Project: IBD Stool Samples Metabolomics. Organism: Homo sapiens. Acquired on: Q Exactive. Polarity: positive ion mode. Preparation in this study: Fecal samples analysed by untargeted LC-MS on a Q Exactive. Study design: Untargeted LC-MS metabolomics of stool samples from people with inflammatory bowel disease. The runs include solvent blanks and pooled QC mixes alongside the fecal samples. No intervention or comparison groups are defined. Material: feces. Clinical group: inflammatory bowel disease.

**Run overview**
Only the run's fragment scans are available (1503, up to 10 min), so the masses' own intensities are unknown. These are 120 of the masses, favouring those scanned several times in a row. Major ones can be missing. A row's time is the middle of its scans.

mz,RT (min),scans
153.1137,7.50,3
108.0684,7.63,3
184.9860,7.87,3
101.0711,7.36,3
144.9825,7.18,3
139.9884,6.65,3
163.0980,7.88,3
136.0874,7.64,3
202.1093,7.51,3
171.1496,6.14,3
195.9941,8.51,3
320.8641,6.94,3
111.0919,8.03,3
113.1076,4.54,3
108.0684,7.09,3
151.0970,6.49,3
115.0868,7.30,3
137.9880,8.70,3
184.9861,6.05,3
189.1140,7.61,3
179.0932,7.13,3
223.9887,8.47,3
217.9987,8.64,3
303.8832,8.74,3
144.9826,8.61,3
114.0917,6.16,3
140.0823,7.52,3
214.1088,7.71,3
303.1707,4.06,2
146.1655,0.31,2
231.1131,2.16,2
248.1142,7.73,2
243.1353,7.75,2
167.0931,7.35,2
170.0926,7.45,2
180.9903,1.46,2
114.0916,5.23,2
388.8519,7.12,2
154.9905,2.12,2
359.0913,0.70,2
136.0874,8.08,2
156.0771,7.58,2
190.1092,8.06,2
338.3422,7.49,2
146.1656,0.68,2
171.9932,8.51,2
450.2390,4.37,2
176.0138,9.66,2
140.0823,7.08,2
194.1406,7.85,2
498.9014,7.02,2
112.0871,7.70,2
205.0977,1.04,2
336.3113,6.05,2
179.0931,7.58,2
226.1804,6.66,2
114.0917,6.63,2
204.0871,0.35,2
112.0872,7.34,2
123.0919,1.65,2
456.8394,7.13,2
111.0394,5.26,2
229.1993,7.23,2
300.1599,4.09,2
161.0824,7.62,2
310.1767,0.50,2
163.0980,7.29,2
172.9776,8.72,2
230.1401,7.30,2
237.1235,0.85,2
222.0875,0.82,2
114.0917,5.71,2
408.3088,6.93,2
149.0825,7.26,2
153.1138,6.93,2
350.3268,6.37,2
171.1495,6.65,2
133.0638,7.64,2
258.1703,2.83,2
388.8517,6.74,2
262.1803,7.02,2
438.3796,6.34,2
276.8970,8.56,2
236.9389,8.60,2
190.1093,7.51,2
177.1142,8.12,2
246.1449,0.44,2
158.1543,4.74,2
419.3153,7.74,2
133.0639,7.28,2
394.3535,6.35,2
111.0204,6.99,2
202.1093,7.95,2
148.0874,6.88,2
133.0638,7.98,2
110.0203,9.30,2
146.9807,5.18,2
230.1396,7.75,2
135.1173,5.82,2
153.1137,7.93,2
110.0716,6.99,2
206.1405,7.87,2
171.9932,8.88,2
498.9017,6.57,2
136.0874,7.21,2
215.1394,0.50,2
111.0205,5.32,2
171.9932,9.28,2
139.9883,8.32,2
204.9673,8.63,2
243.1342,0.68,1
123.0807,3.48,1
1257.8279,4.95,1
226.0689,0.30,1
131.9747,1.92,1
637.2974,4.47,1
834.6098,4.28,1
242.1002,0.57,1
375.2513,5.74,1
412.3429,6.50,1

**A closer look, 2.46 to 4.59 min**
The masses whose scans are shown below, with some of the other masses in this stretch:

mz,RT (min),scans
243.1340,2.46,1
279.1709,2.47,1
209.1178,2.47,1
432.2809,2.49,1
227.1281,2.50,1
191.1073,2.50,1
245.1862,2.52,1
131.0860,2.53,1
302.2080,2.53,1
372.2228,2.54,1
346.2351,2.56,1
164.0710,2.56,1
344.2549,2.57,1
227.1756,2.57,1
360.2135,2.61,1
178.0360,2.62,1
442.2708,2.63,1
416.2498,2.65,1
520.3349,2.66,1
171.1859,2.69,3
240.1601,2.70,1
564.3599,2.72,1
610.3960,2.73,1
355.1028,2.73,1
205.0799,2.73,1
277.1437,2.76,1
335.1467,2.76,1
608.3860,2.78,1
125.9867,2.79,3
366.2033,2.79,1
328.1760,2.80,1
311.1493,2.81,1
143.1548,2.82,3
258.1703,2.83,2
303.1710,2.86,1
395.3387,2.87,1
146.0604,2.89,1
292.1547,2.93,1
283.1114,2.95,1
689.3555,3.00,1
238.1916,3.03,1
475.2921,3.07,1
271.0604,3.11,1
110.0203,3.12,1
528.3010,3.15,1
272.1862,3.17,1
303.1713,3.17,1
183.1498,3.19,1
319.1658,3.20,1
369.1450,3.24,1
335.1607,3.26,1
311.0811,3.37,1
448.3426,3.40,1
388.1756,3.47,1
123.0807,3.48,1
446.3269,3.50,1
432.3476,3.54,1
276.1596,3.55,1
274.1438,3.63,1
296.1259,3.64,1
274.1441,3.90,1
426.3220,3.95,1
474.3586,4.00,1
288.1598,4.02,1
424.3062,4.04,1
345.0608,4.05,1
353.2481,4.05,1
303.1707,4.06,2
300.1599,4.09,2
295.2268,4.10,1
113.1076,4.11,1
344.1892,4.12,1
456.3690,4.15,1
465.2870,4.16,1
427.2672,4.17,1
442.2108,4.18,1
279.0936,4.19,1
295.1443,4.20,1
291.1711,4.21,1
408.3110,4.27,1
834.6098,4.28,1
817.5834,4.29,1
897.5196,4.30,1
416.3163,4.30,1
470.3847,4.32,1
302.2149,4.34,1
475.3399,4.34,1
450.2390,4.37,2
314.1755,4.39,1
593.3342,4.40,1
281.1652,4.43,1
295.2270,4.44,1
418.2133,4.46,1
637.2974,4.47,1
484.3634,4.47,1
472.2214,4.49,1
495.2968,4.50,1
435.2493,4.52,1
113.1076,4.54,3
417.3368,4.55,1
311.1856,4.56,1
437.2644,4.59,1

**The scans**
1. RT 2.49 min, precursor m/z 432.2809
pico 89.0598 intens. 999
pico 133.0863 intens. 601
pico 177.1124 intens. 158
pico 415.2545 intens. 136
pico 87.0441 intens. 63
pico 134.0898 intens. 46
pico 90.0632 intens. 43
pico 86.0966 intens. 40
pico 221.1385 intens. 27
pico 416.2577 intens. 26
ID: Likely Nonaethylene glycol, OCCOCCOCCOCCOCCOCCOCCOCCOCCO (C18H38O10, [M+NH4]+). Likely class: Organooxygen compounds.
Fragment ions:
  m/z 87.0441 C4H7O2+
  m/z 89.0598 C4H9O2+
  m/z 133.0863 C6H13O3+
  m/z 177.1124 C8H17O4+
  m/z 415.2545 C18H39O10+ (NH3 lost)
Structure candidates for C18H38O10 [M+NH4]+, most likely first:
  Nonaethylene glycol, OCCOCCOCCOCCOCCOCCOCCOCCOCCO: 87%
  none of these: 13%

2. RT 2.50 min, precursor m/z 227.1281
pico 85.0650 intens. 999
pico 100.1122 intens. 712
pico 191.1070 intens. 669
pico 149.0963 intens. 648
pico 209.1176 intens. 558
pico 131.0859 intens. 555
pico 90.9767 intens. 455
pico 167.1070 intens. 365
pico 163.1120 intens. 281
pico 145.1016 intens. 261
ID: Likely 12-hydroxyjasmonic acid, O=C(O)CC1CCC(=O)C1CC=CCCO (C12H18O4, [M+H]+). Likely class: Fatty Acyls.
Fragment ions:
  m/z 85.0650 C5H9O+ (C7H10O3 lost)
  m/z 131.0859 C10H11+
  m/z 145.1016 C11H13+
  m/z 149.0963 C10H13O+ (C2H6O3 lost)
  m/z 163.1120 C11H15O+ (CH2O2 + H2O lost)
  m/z 167.1070 C10H15O2+ (C2H4O2 lost)
  m/z 191.1070 C12H15O2+ (2 H2O lost)
  m/z 209.1176 C12H17O3+ (H2O lost)
Structure candidates for C12H18O4 [M+H]+, most likely first:
  12-hydroxyjasmonic acid, O=C(O)CC1CCC(=O)C1CC=CCCO: 85%
  5-[2-(5-acetyloxolan-2-yl)ethyl]oxolan-2-one, CC(=O)C1CCC(CCC2CCC(=O)O2)O1: 3%
  none of these: 12%

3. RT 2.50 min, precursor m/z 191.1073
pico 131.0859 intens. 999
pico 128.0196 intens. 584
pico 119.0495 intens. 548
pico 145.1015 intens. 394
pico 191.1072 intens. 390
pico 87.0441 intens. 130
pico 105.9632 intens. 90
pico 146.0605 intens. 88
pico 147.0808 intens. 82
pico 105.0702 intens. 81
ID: Comes out with scan 2, and together they fit one molecule, C12H18O4, as [M+H]+ there and [M+H-2H2O]+ here. So this ion is probably C12H15O2+.
Fragment ions:
  m/z 87.0441 C4H7O2+ (C8H8 lost)
  m/z 105.0702 C8H9+ (C4H6O2 lost)
  m/z 119.0495 C8H7O+ (C4H8O lost)
  m/z 131.0859 C10H11+ (C2H4O2 lost)
  m/z 145.1015 C11H13+ (CH2O2 lost)
  m/z 147.0808 C10H11O+ (C2H4O lost)
  m/z 191.1072 C12H15O2+ (precursor)

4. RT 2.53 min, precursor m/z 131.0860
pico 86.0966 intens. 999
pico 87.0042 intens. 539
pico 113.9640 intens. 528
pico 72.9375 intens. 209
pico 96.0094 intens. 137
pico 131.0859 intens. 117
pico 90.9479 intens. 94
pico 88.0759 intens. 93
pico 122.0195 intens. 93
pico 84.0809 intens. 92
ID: Formula: undetermined. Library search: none.

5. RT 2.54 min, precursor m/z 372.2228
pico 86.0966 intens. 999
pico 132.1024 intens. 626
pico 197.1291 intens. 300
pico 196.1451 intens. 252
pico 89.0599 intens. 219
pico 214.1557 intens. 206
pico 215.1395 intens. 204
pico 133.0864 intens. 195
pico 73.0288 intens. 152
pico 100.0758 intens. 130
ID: The ion is C15H34NO9+. Likely class: Carboxylic acids and derivatives. A better scan would help confirm this.
Fragment ions:
  m/z 73.0288 C3H5O2+
  m/z 89.0599 C4H9O2+
  m/z 133.0864 C6H13O3+

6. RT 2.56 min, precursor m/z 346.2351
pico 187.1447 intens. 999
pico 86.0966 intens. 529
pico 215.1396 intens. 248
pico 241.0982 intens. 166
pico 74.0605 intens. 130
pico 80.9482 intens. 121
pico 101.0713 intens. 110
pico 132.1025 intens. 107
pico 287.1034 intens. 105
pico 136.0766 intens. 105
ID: [M+H]+ of C16H31N3O5; a weak lead is Thr-Ile-Leu, CCC(C)C(NC(=O)C(N)C(C)O)C(=O)NC(CC(C)C)C(=O)O or something close to it. Likely class: Polypeptides.
Fragment ions:
  m/z 74.0605 C3H8NO+
  m/z 86.0966 C5H12N+
  m/z 101.0713 C4H9N2O+
  m/z 132.1025 C6H14NO2+
  m/z 136.0766 C8H10NO+
  m/z 187.1447 C9H19N2O2+ (C7H13NO3 lost)
  m/z 215.1396 C10H19N2O3+ (C6H13NO2 lost)
Structure candidates for C16H31N3O5 [M+H]+, most likely first:
  Thr-Ile-Leu, CCC(C)C(NC(=O)C(N)C(C)O)C(=O)NC(CC(C)C)C(=O)O: 8%
  Thr-Ile-Ile, CCC(C)C(NC(=O)C(NC(=O)C(N)C(C)O)C(C)CC)C(=O)O: 5%
  Thr-Leu-Leu, CC(C)CC(NC(=O)C(CC(C)C)NC(=O)C(N)C(C)O)C(=O)O: 5%
  Thr-Leu-Ile, CCC(C)C(NC(=O)C(CC(C)C)NC(=O)C(N)C(C)O)C(=O)O: 4%
  none of these: 78%

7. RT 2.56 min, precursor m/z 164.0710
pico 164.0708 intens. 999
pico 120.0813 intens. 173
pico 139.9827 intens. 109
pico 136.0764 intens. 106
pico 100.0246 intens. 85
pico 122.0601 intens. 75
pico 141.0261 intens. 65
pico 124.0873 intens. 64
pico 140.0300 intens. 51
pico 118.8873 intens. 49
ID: Ion C9H10NO2+, likely [M+H]+ of C9H9NO2; structure open.

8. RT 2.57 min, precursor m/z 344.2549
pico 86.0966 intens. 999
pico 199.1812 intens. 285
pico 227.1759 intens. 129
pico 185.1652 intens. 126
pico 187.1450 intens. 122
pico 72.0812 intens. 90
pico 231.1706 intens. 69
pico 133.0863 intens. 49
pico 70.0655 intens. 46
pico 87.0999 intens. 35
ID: Ion C17H34N3O4+, likely [M+H]+ of C17H33N3O4; structure open.
Fragment ions:
  m/z 70.0655 C4H8N+
  m/z 72.0812 C4H10N+
  m/z 86.0966 C5H12N+
  m/z 185.1652 C10H21N2O+ (C7H13NO3 lost)
  m/z 187.1450 C9H19N2O2+ (C8H15NO2 lost)
  m/z 199.1812 C11H23N2O+ (C6H11NO3 lost)
  m/z 227.1759 C12H23N2O2+ (C5H11NO2 lost)
  m/z 231.1706 C11H23N2O3+ (C6H11NO lost)
Structure candidates for C17H33N3O4 [M+H]+, most likely first:
  Leu-Leu-Val, CC(C)CC(N)C(=O)NC(CC(C)C)C(=O)NC(C(=O)O)C(C)C: 5%
  Ile-Leu-Val, CCC(C)C(N)C(=O)NC(CC(C)C)C(=O)NC(C(=O)O)C(C)C: 3%
  Leu-Ile-Val, CCC(C)C(NC(=O)C(N)CC(C)C)C(=O)NC(C(=O)O)C(C)C: 3%
  none of these: 89%

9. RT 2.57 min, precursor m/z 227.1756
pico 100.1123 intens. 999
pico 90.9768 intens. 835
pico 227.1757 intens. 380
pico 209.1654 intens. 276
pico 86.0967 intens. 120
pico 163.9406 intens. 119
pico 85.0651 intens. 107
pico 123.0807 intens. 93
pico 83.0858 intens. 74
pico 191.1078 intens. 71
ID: Best ion formula, uncertain: C12H23N2O2+.
Fragment ions:
  m/z 83.0858 C6H11+ (C6H12N2O2 lost)
  m/z 85.0651 C5H9O+ (C7H14N2O lost)
  m/z 86.0967 C5H12N+ (C7H11NO2 lost)
  m/z 100.1123 C6H14N+ (C6H9NO2 lost)
  m/z 123.0807 C8H11O+ (C4H12N2O lost)
  m/z 209.1654 C12H21N2O+ (H2O lost)
  m/z 227.1757 C12H23N2O2+ (precursor)
Structure candidates for C12H22N2O2 [M+H]+, most likely first:
  1,8-diazacyclotetradecane-2,7-dione, O=C1CCCCC(=O)NCCCCCCN1: 23%
  none of these: 77%

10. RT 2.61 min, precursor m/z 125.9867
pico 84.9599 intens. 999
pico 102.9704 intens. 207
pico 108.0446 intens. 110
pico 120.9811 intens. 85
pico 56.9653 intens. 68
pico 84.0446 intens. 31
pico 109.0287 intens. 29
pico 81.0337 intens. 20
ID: Likely calcium adduct ion: CaC3H4NO2+.

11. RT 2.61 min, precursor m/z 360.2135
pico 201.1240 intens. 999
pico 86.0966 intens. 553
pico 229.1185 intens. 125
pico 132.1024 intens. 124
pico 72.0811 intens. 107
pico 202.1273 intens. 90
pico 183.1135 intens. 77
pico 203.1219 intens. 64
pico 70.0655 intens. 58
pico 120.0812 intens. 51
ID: [M+H]+ of C16H29N3O6; a weak lead is Asp-Ile-Leu, CCC(C)C(NC(=O)C(N)CC(=O)O)C(=O)NC(CC(C)C)C(=O)O or something close to it. Likely class: Polypeptides.
Fragment ions:
  m/z 70.0655 C4H8N+
  m/z 72.0811 C4H10N+
  m/z 86.0966 C5H12N+
  m/z 120.0812 C8H10N+
  m/z 132.1024 C6H14NO2+
  m/z 183.1135 C9H15N2O2+ (C7H15NO4 lost)
  m/z 201.1240 C9H17N2O3+ (C7H13NO3 lost)
  m/z 229.1185 C10H17N2O4+ (C6H13NO2 lost)

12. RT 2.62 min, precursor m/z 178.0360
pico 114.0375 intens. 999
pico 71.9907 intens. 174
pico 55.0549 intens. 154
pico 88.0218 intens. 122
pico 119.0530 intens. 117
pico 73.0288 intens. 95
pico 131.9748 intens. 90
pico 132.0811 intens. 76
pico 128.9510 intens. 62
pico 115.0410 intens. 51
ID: Tentatively sulforaphane, C[S+]([O-])CCCCN=C=S (C6H11NOS2, [M+H]+). The call may need more than this one scan.
Fragment ions:
  m/z 55.0549 C4H7+ (C2H5NOS2 lost)
  m/z 71.9907 C2H2NS+ (C4H10OS lost)
  m/z 88.0218 C3H6NS+ (C3H6OS lost)
  m/z 114.0375 C5H8NS+ (CH4OS lost)
  m/z 119.0530 C5H11OS+ (CHNS lost)
Structure candidates for C6H11NOS2 [M+H]+, most likely first:
  sulforaphane, C[S+]([O-])CCCCN=C=S: 59%
  none of these: 41%

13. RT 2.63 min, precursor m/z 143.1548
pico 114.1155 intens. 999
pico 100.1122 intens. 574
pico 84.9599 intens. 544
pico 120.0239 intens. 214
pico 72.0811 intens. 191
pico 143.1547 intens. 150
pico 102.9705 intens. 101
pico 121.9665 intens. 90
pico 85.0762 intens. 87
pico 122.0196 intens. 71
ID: Ion C8H19N2+, likely [M+H]+ of C8H18N2; structure open.
Fragment ions:
  m/z 72.0811 C4H10N+ (C4H9N lost)
  m/z 85.0762 C4H9N2+ (C4H10 lost)
  m/z 100.1122 C6H14N+ (C2H5N lost)
  m/z 143.1547 C8H19N2+ (precursor)

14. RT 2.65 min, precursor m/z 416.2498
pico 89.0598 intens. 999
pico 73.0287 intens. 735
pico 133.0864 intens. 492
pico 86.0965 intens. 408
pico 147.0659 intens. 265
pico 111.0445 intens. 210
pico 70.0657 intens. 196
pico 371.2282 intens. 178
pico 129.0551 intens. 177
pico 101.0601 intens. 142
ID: Best ion formula, uncertain: C17H38NO10+.
Fragment ions:
  m/z 73.0287 C3H5O2+
  m/z 89.0598 C4H9O2+
  m/z 101.0601 C5H9O2+
  m/z 111.0445 C6H7O2+
  m/z 129.0551 C6H9O3+
  m/z 133.0864 C6H13O3+
  m/z 147.0659 C6H11O4+
  m/z 371.2282 C16H35O9+ (CH3NO lost)

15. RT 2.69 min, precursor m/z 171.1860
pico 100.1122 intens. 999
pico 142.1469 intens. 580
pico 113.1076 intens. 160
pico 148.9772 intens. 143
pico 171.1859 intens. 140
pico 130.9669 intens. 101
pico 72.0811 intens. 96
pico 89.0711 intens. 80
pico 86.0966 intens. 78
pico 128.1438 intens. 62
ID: Ion C10H23N2+, likely [M+H]+ of C10H22N2; structure open.
Fragment ions:
  m/z 72.0811 C4H10N+ (C6H13N lost)
  m/z 86.0966 C5H12N+ (C5H11N lost)
  m/z 100.1122 C6H14N+ (C4H9N lost)
  m/z 113.1076 C6H13N2+ (C4H10 lost)
  m/z 128.1438 C8H18N+ (C2H5N lost)
  m/z 171.1859 C10H23N2+ (precursor)
Structure candidates for C10H22N2 [M+H]+, most likely first:
  N,N,N',N'-tetraethylethene-1,2-diamine, CCN(C=CN(CC)CC)CC: 17%
  none of these: 83%

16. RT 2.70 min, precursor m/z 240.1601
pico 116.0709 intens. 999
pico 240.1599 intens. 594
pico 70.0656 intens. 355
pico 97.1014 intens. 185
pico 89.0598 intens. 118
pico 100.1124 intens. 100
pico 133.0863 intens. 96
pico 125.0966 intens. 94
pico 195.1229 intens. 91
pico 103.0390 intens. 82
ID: The ion is C13H22NO3+. Likely class: Carboxylic acids and derivatives.
Fragment ions:
  m/z 70.0656 C4H8N+ (C9H14O3 lost)
  m/z 97.1014 C7H13+ (C6H9NO3 lost)
  m/z 100.1124 C6H14N+ (C7H8O3 lost)
  m/z 103.0390 C4H7O3+ (C9H15N lost)
  m/z 116.0709 C5H10NO2+ (C8H12O lost)
  m/z 125.0966 C8H13O+ (C5H9NO2 lost)
  m/z 240.1599 C13H22NO3+ (precursor)

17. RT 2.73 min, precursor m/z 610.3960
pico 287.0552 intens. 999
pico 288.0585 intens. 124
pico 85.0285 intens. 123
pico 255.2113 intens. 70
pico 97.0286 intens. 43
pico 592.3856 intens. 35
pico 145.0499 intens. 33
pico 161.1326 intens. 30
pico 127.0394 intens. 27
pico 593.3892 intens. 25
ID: Best ion formula, uncertain: C33H56NO9+. The call may need more than this one scan.
Fragment ions:
  m/z 85.0285 C4H5O2+
  m/z 97.0286 C5H5O2+
  m/z 255.2113 C19H27+
  m/z 287.0552 C15H11O6+

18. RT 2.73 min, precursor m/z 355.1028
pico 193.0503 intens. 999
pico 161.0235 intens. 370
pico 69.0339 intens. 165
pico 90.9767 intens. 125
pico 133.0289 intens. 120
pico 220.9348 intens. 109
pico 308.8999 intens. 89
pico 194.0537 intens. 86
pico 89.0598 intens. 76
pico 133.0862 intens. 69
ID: The ion is C16H19O9+.
Fragment ions:
  m/z 69.0339 C4H5O+
  m/z 89.0598 C4H9O2+
  m/z 133.0289 C8H5O2+
  m/z 133.0862 C6H13O3+
  m/z 161.0235 C9H5O3+ (C7H14O6 lost)
  m/z 193.0503 C10H9O4+ (C6H10O5 lost)

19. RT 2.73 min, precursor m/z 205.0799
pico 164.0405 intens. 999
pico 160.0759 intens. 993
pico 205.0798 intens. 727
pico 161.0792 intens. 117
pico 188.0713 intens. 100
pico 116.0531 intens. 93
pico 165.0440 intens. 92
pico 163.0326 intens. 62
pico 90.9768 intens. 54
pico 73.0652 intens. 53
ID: Best ion formula, uncertain: C11H13N2S+.

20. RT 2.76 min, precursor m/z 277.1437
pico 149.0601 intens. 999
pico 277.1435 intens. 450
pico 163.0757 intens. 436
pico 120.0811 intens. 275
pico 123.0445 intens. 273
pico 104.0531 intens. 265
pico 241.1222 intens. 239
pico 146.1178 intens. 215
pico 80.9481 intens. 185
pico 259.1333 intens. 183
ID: Neutral losses: H2O to 259.1333, 2 H2O to 241.1222. By mass alone: 146.1178 C7H16NO2+, 123.0445 C7H7O2+, 120.0811 C8H10N+. Commonly read as 120.0811 (phenylalanine immonium), though other structures fit. Formula: undetermined. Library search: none.

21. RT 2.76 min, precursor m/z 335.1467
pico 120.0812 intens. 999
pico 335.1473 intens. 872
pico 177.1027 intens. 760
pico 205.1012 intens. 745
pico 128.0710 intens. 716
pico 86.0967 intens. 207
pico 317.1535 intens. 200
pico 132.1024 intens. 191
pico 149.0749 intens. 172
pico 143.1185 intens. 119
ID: By mass alone: 143.1185 C7H15N2O+, 132.1024 C6H14NO2+, 128.0710 C6H10NO2+, 120.0812 C8H10N+, 86.0967 C5H12N+. Commonly read as 120.0812 (phenylalanine immonium), 86.0967 (leucine or isoleucine immonium), though other structures fit. Formula: undetermined. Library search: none.

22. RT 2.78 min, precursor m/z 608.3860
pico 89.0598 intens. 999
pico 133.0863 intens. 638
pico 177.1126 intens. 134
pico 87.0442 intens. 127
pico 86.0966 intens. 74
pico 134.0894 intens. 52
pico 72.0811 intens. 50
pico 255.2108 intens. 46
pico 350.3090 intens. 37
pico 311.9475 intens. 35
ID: The ion is C26H58NO14+. Likely class: Organooxygen compounds.
Fragment ions:
  m/z 87.0442 C4H7O2+
  m/z 89.0598 C4H9O2+
  m/z 133.0863 C6H13O3+
  m/z 177.1126 C8H17O4+
  m/z 255.2108 C19H27+

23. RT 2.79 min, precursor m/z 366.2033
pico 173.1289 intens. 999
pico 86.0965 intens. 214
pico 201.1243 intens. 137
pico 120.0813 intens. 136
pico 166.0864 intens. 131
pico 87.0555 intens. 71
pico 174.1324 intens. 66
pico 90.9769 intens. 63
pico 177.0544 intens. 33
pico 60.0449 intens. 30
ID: [M+H]+ of C18H27N3O5; a weak lead is Ser-Leu-Phe, CC(C)CC(NC(=O)C(N)CO)C(=O)NC(Cc1ccccc1)C(=O)O or something close to it. Likely class: Polypeptides.
Fragment ions:
  m/z 86.0965 C5H12N+
  m/z 87.0555 C3H7N2O+
  m/z 120.0813 C8H10N+
  m/z 166.0864 C9H12NO2+
  m/z 173.1289 C8H17N2O2+ (C10H11NO3 lost)
  m/z 201.1243 C9H17N2O3+ (C9H11NO2 lost)
Structure candidates for C18H27N3O5 [M+H]+, most likely first:
  Ser-Leu-Phe, CC(C)CC(NC(=O)C(N)CO)C(=O)NC(Cc1ccccc1)C(=O)O: 26%
  Ser-Ile-Phe, CCC(C)C(NC(=O)C(N)CO)C(=O)NC(Cc1ccccc1)C(=O)O: 7%
  none of these: 67%

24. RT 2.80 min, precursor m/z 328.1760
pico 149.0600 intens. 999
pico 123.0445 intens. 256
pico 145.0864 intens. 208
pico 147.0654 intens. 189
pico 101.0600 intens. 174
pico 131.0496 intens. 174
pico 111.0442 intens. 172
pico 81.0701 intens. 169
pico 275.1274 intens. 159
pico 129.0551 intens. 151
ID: Ion C16H26NO6+, likely [M+NH4]+ of C16H22O6; structure open.
Fragment ions:
  m/z 81.0701 C6H9+
  m/z 101.0600 C5H9O2+
  m/z 111.0442 C6H7O2+
  m/z 123.0445 C7H7O2+
  m/z 129.0551 C6H9O3+ (C10H17NO3 lost)
  m/z 131.0496 C9H7O+
  m/z 145.0864 C7H13O3+ (C9H13NO3 lost)
  m/z 147.0654 C6H11O4+ (C10H15NO2 lost)
  m/z 149.0600 C9H9O2+ (C7H17NO4 lost)
  m/z 275.1274 C16H19O4+ (2 H2O + NH3 lost)
Structure candidates for C16H22O6 [M+NH4]+, most likely first:
  O=C(O)CCCCC(=O)CCC(O)Cc1ccc(O)c(O)c1 (in silico): 10%
  none of these: 90%

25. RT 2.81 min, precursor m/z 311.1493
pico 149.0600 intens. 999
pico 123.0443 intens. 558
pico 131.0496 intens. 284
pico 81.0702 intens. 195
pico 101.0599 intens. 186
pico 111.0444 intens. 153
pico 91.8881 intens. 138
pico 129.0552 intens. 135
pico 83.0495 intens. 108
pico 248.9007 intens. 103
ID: Comes out with scan 24, and the two masses fit one molecule, C16H22O6, as [M+NH4]+ there and [M+H]+ here. That would make the ion C16H23O6+.
Fragment ions:
  m/z 81.0702 C6H9+
  m/z 83.0495 C5H7O+
  m/z 101.0599 C5H9O2+
  m/z 111.0444 C6H7O2+
  m/z 123.0443 C7H7O2+ (C9H16O4 lost)
  m/z 129.0552 C6H9O3+ (C10H14O3 lost)
  m/z 131.0496 C9H7O+ (C7H16O5 lost)
  m/z 149.0600 C9H9O2+ (C7H14O4 lost)
Structure candidates for C16H22O6 [M+H]+, most likely first:
  O=C(O)CCCCC(=O)CCC(O)Cc1ccc(O)c(O)c1 (in silico): 8%
  O=C(O)CCCCC(=O)CCC1C=CC(=O)C1CCC(=O)O: 3%
  none of these: 89%

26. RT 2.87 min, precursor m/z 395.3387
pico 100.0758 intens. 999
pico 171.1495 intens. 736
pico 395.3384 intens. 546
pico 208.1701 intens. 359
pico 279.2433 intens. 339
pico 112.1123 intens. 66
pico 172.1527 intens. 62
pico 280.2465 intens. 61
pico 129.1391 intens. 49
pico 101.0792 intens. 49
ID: Ion C22H43N4O2+, likely [M+H]+ of C22H42N4O2; structure open.
Fragment ions:
  m/z 100.0758 C5H10NO+
  m/z 112.1123 C7H14N+
  m/z 129.1391 C7H17N2+
  m/z 171.1495 C9H19N2O+
  m/z 208.1701 C13H22NO+ (C9H21N3O lost)
  m/z 279.2433 C17H31N2O+ (C5H12N2O lost)
  m/z 395.3384 C22H43N4O2+ (precursor)

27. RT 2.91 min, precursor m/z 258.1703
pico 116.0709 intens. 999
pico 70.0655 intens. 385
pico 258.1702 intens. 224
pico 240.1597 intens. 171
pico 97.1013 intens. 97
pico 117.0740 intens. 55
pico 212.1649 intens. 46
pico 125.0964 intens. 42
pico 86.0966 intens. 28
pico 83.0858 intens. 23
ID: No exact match. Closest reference: 3-hydroxynonanoyl proline, CCCCCCC(O)CC(=O)N1CCCC1C(=O)O ([M+H]+ 272.1856), shifted by -14.0157 (-CH2). Ion C13H24NO4+, neutral C13H23NO4. Suggests one CH2 fewer (demethylated form or lower homolog). Treat the relationship as a lead only.
Fragment ions:
  m/z 70.0655 C4H8N+ (C9H16O4 lost)
  m/z 83.0858 C6H11+ (C7H13NO4 lost)
  m/z 97.1013 C7H13+ (C6H11NO4 lost)
  m/z 116.0709 C5H10NO2+ (C8H14O2 lost)
  m/z 125.0964 C8H13O+ (C5H11NO3 lost)
  m/z 212.1649 C12H22NO2+ (CH2O2 lost)
  m/z 240.1597 C13H22NO3+ (H2O lost)
  m/z 258.1702 C13H24NO4+ (precursor)

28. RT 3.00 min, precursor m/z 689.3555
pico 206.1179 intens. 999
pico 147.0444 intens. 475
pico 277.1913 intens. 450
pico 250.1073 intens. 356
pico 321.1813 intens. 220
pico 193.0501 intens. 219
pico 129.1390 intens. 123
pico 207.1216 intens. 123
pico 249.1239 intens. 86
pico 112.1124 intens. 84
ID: By mass alone: 129.1390 C7H17N2+, 112.1124 C7H14N+. Formula: undetermined. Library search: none.

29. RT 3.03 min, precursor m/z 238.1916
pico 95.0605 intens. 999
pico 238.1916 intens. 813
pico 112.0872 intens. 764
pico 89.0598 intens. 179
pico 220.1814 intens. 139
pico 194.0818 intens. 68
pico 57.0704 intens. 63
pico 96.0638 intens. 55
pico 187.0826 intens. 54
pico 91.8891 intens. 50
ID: Ion C13H24N3O+, likely [M+H]+ of C13H23N3O; structure open. A better scan would help confirm this.
Fragment ions:
  m/z 57.0704 C4H9+ (C9H15N3O lost)
  m/z 95.0605 C5H7N2+ (C8H17NO lost)
  m/z 112.0872 C5H10N3+ (C8H14O lost)
  m/z 220.1814 C13H22N3+ (H2O lost)
  m/z 238.1916 C13H24N3O+ (precursor)

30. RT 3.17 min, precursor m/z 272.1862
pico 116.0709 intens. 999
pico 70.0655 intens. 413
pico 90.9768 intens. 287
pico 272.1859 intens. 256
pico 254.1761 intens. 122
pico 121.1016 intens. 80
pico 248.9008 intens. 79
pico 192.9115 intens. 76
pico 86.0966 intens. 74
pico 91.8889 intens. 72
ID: Ion C14H26NO4+, likely [M+H]+ of C14H25NO4; structure open. Likely class: Carboxylic acids and derivatives.
Fragment ions:
  m/z 70.0655 C4H8N+
  m/z 86.0966 C5H12N+ (C9H14O4 lost)
  m/z 116.0709 C5H10NO2+ (C9H16O2 lost)
  m/z 121.1016 C9H13+ (C5H13NO4 lost)
  m/z 254.1761 C14H24NO3+ (H2O lost)
  m/z 272.1859 C14H26NO4+ (precursor)

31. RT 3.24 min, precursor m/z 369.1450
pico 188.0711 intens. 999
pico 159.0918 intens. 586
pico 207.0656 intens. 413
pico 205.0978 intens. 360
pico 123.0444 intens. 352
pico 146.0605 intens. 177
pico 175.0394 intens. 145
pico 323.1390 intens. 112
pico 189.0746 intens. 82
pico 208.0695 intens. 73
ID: Ion C20H21N2O5+, likely [M+H]+ of C20H20N2O5; structure open. Likely class: Carboxylic acids and derivatives.
Fragment ions:
  m/z 123.0444 C7H7O2+
  m/z 146.0605 C9H8NO+
  m/z 159.0918 C10H11N2+
  m/z 175.0394 C10H7O3+ (C10H14N2O2 lost)
  m/z 188.0711 C11H10NO2+ (C9H11NO3 lost)
  m/z 205.0978 C11H13N2O2+ (C9H8O3 lost)
  m/z 207.0656 C11H11O4+ (C9H10N2O lost)
  m/z 323.1390 C19H19N2O3+ (CH2O2 lost)
Structure candidates for C20H20N2O5 [M+H]+, most likely first:
  O=C(CCc1ccc(O)c(O)c1)NC(Cc1c[nH]c2ccccc12)C(=O)O (in silico): 20%
  none of these: 80%

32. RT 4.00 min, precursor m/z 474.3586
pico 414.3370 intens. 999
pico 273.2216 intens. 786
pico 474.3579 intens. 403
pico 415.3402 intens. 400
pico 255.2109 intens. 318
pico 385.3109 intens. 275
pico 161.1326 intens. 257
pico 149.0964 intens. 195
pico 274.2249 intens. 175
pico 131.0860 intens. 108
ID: The ion is C29H48NO4+. Likely class: Steroids and steroid derivatives.
Fragment ions:
  m/z 131.0860 C10H11+
  m/z 149.0964 C10H13O+
  m/z 161.1326 C12H17+
  m/z 255.2109 C19H27+
  m/z 273.2216 C19H29O+
  m/z 385.3109 C26H41O2+ (C3H7NO2 lost)
  m/z 414.3370 C27H44NO2+ (C2H4O2 lost)
  m/z 474.3579 C29H48NO4+ (precursor)

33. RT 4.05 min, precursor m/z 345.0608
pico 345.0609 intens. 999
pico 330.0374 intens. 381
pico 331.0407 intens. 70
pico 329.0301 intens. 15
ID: The ion is C17H13O8+. Likely class: Flavonoids.
Fragment ions:
  m/z 330.0374 C16H10O8+•
  m/z 345.0609 C17H13O8+ (precursor)

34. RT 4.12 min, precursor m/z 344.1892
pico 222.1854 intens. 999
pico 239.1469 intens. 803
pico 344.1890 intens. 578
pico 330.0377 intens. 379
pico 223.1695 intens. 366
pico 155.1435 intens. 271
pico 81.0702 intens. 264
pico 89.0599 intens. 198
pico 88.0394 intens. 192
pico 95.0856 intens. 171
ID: Ion C17H30NO4S+, likely [M+H]+ of C17H29NO4S; structure open. Likely class: Carboxylic acids and derivatives.
Fragment ions:
  m/z 81.0702 C6H9+
  m/z 88.0394 C3H6NO2+
  m/z 95.0856 C7H11+
  m/z 155.1435 C10H19O+ (C7H11NO3S lost)
  m/z 222.1854 C14H24NO+ (C3H6O3S lost)
  m/z 223.1695 C14H23O2+ (C3H7NO2S lost)
  m/z 239.1469 C14H23OS+ (C3H7NO3 lost)
  m/z 344.1890 C17H30NO4S+ (precursor)

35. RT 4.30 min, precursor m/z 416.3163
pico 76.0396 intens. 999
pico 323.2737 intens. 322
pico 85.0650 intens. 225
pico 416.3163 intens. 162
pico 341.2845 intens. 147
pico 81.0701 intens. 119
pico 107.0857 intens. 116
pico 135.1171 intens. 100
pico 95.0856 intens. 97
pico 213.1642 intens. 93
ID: The ion is C26H42NO3+. Likely class: Steroids and steroid derivatives.
Fragment ions:
  m/z 76.0396 C2H6NO2+
  m/z 81.0701 C6H9+
  m/z 85.0650 C5H9O+
  m/z 95.0856 C7H11+
  m/z 107.0857 C8H11+
  m/z 135.1171 C10H15+
  m/z 213.1642 C16H21+
  m/z 323.2737 C24H35+ (C2H7NO3 lost)
  m/z 341.2845 C24H37O+ (C2H5NO2 lost)
  m/z 416.3163 C26H42NO3+ (precursor)

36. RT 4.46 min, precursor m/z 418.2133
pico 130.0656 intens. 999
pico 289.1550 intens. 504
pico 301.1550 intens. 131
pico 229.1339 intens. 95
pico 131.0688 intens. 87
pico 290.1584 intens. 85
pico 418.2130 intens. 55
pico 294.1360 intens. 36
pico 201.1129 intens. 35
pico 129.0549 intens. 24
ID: Ion C25H28N3O3+, likely [M+H]+ of C25H27N3O3; structure open.
Fragment ions:
  m/z 130.0656 C9H8N+
  m/z 229.1339 C14H17N2O+ (C11H11NO2 lost)
  m/z 289.1550 C16H21N2O3+ (C9H7N lost)
  m/z 301.1550 C17H21N2O3+ (C8H7N lost)
  m/z 418.2130 C25H28N3O3+ (precursor)

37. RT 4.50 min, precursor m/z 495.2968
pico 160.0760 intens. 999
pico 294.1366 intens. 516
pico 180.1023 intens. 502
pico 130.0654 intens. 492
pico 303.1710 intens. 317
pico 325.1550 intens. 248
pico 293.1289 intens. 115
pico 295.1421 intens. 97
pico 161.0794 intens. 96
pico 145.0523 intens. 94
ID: By mass alone: 130.0654 C9H8N+. Commonly read as 130.0654 (indole methylene), though other structures fit. Tentative formulas, best first: C28H39N4O4+ 0.10. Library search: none.

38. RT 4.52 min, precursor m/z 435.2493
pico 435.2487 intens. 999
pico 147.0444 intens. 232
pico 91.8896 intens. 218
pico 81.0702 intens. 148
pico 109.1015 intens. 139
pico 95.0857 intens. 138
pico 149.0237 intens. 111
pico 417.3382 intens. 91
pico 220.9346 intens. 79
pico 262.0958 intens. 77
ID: By mass alone: 109.1015 C8H13+, 95.0857 C7H11+, 81.0702 C6H9+. Formula: undetermined. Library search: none.

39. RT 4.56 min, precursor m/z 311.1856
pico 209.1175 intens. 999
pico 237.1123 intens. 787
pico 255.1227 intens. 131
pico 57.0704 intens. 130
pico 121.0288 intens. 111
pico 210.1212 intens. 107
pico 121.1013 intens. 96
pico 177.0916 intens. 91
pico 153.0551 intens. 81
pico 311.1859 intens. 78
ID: Best ion formula, uncertain: C17H27O5+.
Fragment ions:
  m/z 57.0704 C4H9+
  m/z 121.0288 C7H5O2+ (C10H22O3 lost)
  m/z 121.1013 C9H13+ (C8H14O5 lost)
  m/z 153.0551 C8H9O3+ (C9H18O2 lost)
  m/z 177.0916 C11H13O2+ (C6H14O3 lost)
  m/z 209.1175 C12H17O3+ (C5H10O2 lost)
  m/z 237.1123 C13H17O4+ (C4H10O lost)
  m/z 255.1227 C13H19O5+ (C4H8 lost)
  m/z 311.1859 C17H27O5+ (precursor)

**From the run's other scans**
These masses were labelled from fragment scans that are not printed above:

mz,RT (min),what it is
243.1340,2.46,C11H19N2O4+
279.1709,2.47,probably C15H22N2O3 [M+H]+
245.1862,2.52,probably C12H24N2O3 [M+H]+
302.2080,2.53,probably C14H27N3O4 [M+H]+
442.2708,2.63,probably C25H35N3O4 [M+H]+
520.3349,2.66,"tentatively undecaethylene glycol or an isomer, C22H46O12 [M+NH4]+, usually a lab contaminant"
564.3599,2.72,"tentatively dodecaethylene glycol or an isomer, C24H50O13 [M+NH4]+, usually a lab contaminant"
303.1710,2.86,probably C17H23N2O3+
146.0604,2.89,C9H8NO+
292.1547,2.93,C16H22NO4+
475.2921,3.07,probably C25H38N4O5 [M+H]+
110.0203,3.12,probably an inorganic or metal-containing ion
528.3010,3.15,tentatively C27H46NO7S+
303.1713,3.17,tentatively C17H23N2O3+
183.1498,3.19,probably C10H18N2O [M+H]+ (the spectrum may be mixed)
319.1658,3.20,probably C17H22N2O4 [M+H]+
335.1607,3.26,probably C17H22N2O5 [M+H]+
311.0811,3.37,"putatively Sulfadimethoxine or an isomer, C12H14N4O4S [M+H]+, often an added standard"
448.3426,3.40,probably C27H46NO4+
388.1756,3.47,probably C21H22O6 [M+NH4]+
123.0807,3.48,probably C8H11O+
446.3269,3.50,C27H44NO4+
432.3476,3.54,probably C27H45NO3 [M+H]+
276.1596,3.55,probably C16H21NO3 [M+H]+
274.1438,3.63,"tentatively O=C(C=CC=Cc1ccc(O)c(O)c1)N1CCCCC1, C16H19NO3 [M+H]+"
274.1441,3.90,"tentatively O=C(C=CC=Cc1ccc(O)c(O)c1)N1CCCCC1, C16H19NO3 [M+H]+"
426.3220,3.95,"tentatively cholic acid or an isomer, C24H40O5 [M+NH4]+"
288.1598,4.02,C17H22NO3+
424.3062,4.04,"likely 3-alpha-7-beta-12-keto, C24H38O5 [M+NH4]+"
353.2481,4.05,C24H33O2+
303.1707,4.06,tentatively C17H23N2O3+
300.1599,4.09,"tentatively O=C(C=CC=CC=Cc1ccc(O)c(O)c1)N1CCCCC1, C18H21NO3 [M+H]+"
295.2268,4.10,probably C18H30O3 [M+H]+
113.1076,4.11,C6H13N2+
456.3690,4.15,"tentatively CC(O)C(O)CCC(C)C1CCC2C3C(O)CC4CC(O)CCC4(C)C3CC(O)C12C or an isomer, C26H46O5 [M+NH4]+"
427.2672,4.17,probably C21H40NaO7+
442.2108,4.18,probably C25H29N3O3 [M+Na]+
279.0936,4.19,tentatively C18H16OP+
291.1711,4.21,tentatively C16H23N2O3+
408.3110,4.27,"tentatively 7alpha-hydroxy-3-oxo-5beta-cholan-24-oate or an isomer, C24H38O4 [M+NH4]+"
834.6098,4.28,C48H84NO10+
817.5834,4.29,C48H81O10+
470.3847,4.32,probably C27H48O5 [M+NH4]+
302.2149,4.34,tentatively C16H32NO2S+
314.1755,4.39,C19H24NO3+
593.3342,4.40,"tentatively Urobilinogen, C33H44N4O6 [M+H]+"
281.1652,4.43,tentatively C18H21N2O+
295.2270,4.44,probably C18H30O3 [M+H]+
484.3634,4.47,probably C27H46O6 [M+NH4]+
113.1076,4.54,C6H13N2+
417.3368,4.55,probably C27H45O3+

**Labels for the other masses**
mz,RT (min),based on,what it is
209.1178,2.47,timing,probably [M+H-H2O]+ of the molecule that gives 227.1281 (likely 12-hydroxyjasmonic acid)
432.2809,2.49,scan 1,"likely Nonaethylene glycol, C18H38O10 [M+NH4]+, usually a lab contaminant"
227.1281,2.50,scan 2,"likely 12-hydroxyjasmonic acid, C12H18O4 [M+H]+"
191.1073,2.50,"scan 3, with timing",probably [M+H-2H2O]+ of the molecule that gives 227.1281 (likely 12-hydroxyjasmonic acid)
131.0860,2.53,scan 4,unknown
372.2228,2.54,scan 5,probably C15H34NO9+
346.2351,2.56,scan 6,"tentatively Thr-Ile-Leu or an isomer, C16H31N3O5 [M+H]+"
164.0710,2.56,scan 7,probably C9H9NO2 [M+H]+
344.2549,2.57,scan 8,probably C17H33N3O4 [M+H]+
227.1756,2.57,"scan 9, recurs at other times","tentatively C12H23N2O2+ (perhaps background, or a peak's tail)"
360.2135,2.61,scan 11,"tentatively Asp-Ile-Leu or an isomer, C16H29N3O6 [M+H]+"
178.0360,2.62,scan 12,"tentatively sulforaphane, C6H11NOS2 [M+H]+"
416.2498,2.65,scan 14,tentatively C17H38NO10+
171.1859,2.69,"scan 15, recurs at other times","probably C10H22N2 [M+H]+ (perhaps background, or a peak's tail)"
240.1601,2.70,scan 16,C13H22NO3+
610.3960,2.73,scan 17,tentatively C33H56NO9+
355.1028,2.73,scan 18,C16H19O9+
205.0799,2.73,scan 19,tentatively C11H13N2S+
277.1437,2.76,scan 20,unknown
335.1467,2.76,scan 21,unknown
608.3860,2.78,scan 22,C26H58NO14+
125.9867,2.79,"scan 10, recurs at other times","probably a calcium adduct ion (perhaps background, or a peak's tail)"
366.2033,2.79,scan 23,"tentatively Ser-Leu-Phe or an isomer, C18H27N3O5 [M+H]+"
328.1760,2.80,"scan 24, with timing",probably [M+NH4]+ of the molecule that gives 311.1493 (C16H22O6)
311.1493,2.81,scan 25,probably C16H22O6 [M+H]+
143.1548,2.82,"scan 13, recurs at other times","probably C8H18N2 [M+H]+ (perhaps background, or a peak's tail)"
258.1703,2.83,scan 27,probably C13H23NO4 [M+H]+
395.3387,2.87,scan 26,probably C22H42N4O2 [M+H]+
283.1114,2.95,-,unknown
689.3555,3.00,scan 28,unknown
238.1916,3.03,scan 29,probably C13H23N3O [M+H]+
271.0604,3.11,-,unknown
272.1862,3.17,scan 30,probably C14H25NO4 [M+H]+
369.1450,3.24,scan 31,probably C20H20N2O5 [M+H]+
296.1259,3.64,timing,probably [M+Na]+ of the molecule that gives 274.1438 (tentatively O=C(C=CC=Cc1ccc(O)c(O)c1)N1CCCCC1)
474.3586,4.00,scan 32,C29H48NO4+
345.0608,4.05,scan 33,C17H13O8+
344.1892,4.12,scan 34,probably C17H29NO4S [M+H]+
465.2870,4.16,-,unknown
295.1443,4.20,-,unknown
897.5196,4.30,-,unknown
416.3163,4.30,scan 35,C26H42NO3+
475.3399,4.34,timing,probably [M+Na]+ of the molecule that gives 470.3847 (C27H48O5)
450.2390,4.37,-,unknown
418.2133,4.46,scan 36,probably C25H27N3O3 [M+H]+
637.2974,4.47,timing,probably [M+2Na-H]+ of the molecule that gives 593.3342 (tentatively Urobilinogen)
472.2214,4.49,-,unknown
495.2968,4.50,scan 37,unknown
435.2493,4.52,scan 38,unknown
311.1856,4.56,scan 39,tentatively C17H27O5+
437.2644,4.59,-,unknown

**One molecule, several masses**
- At 2.50 min, 3 masses probably come from one molecule, likely 12-hydroxyjasmonic acid (C12H18O4): 227.1281 [M+H]+, 209.1178 [M+H-H2O]+ and 191.1073 [M+H-2H2O]+.
- At 2.81 min, 2 masses probably come from one molecule, C16H22O6: 311.1493 [M+H]+ and 328.1760 [M+NH4]+.
- At 3.63 min, 2 masses probably come from one molecule, tentatively O=C(C=CC=Cc1ccc(O)c(O)c1)N1CCCCC1 (C16H19NO3): 274.1438 [M+H]+ and 296.1259 [M+Na]+.
- At 4.32 min, 2 masses probably come from one molecule, C27H48O5: 470.3847 [M+NH4]+ and 475.3399 [M+Na]+.
- At 4.40 min, 2 masses probably come from one molecule, tentatively Urobilinogen (C33H44N4O6): 593.3342 [M+H]+ and 637.2974 [M+2Na-H]+.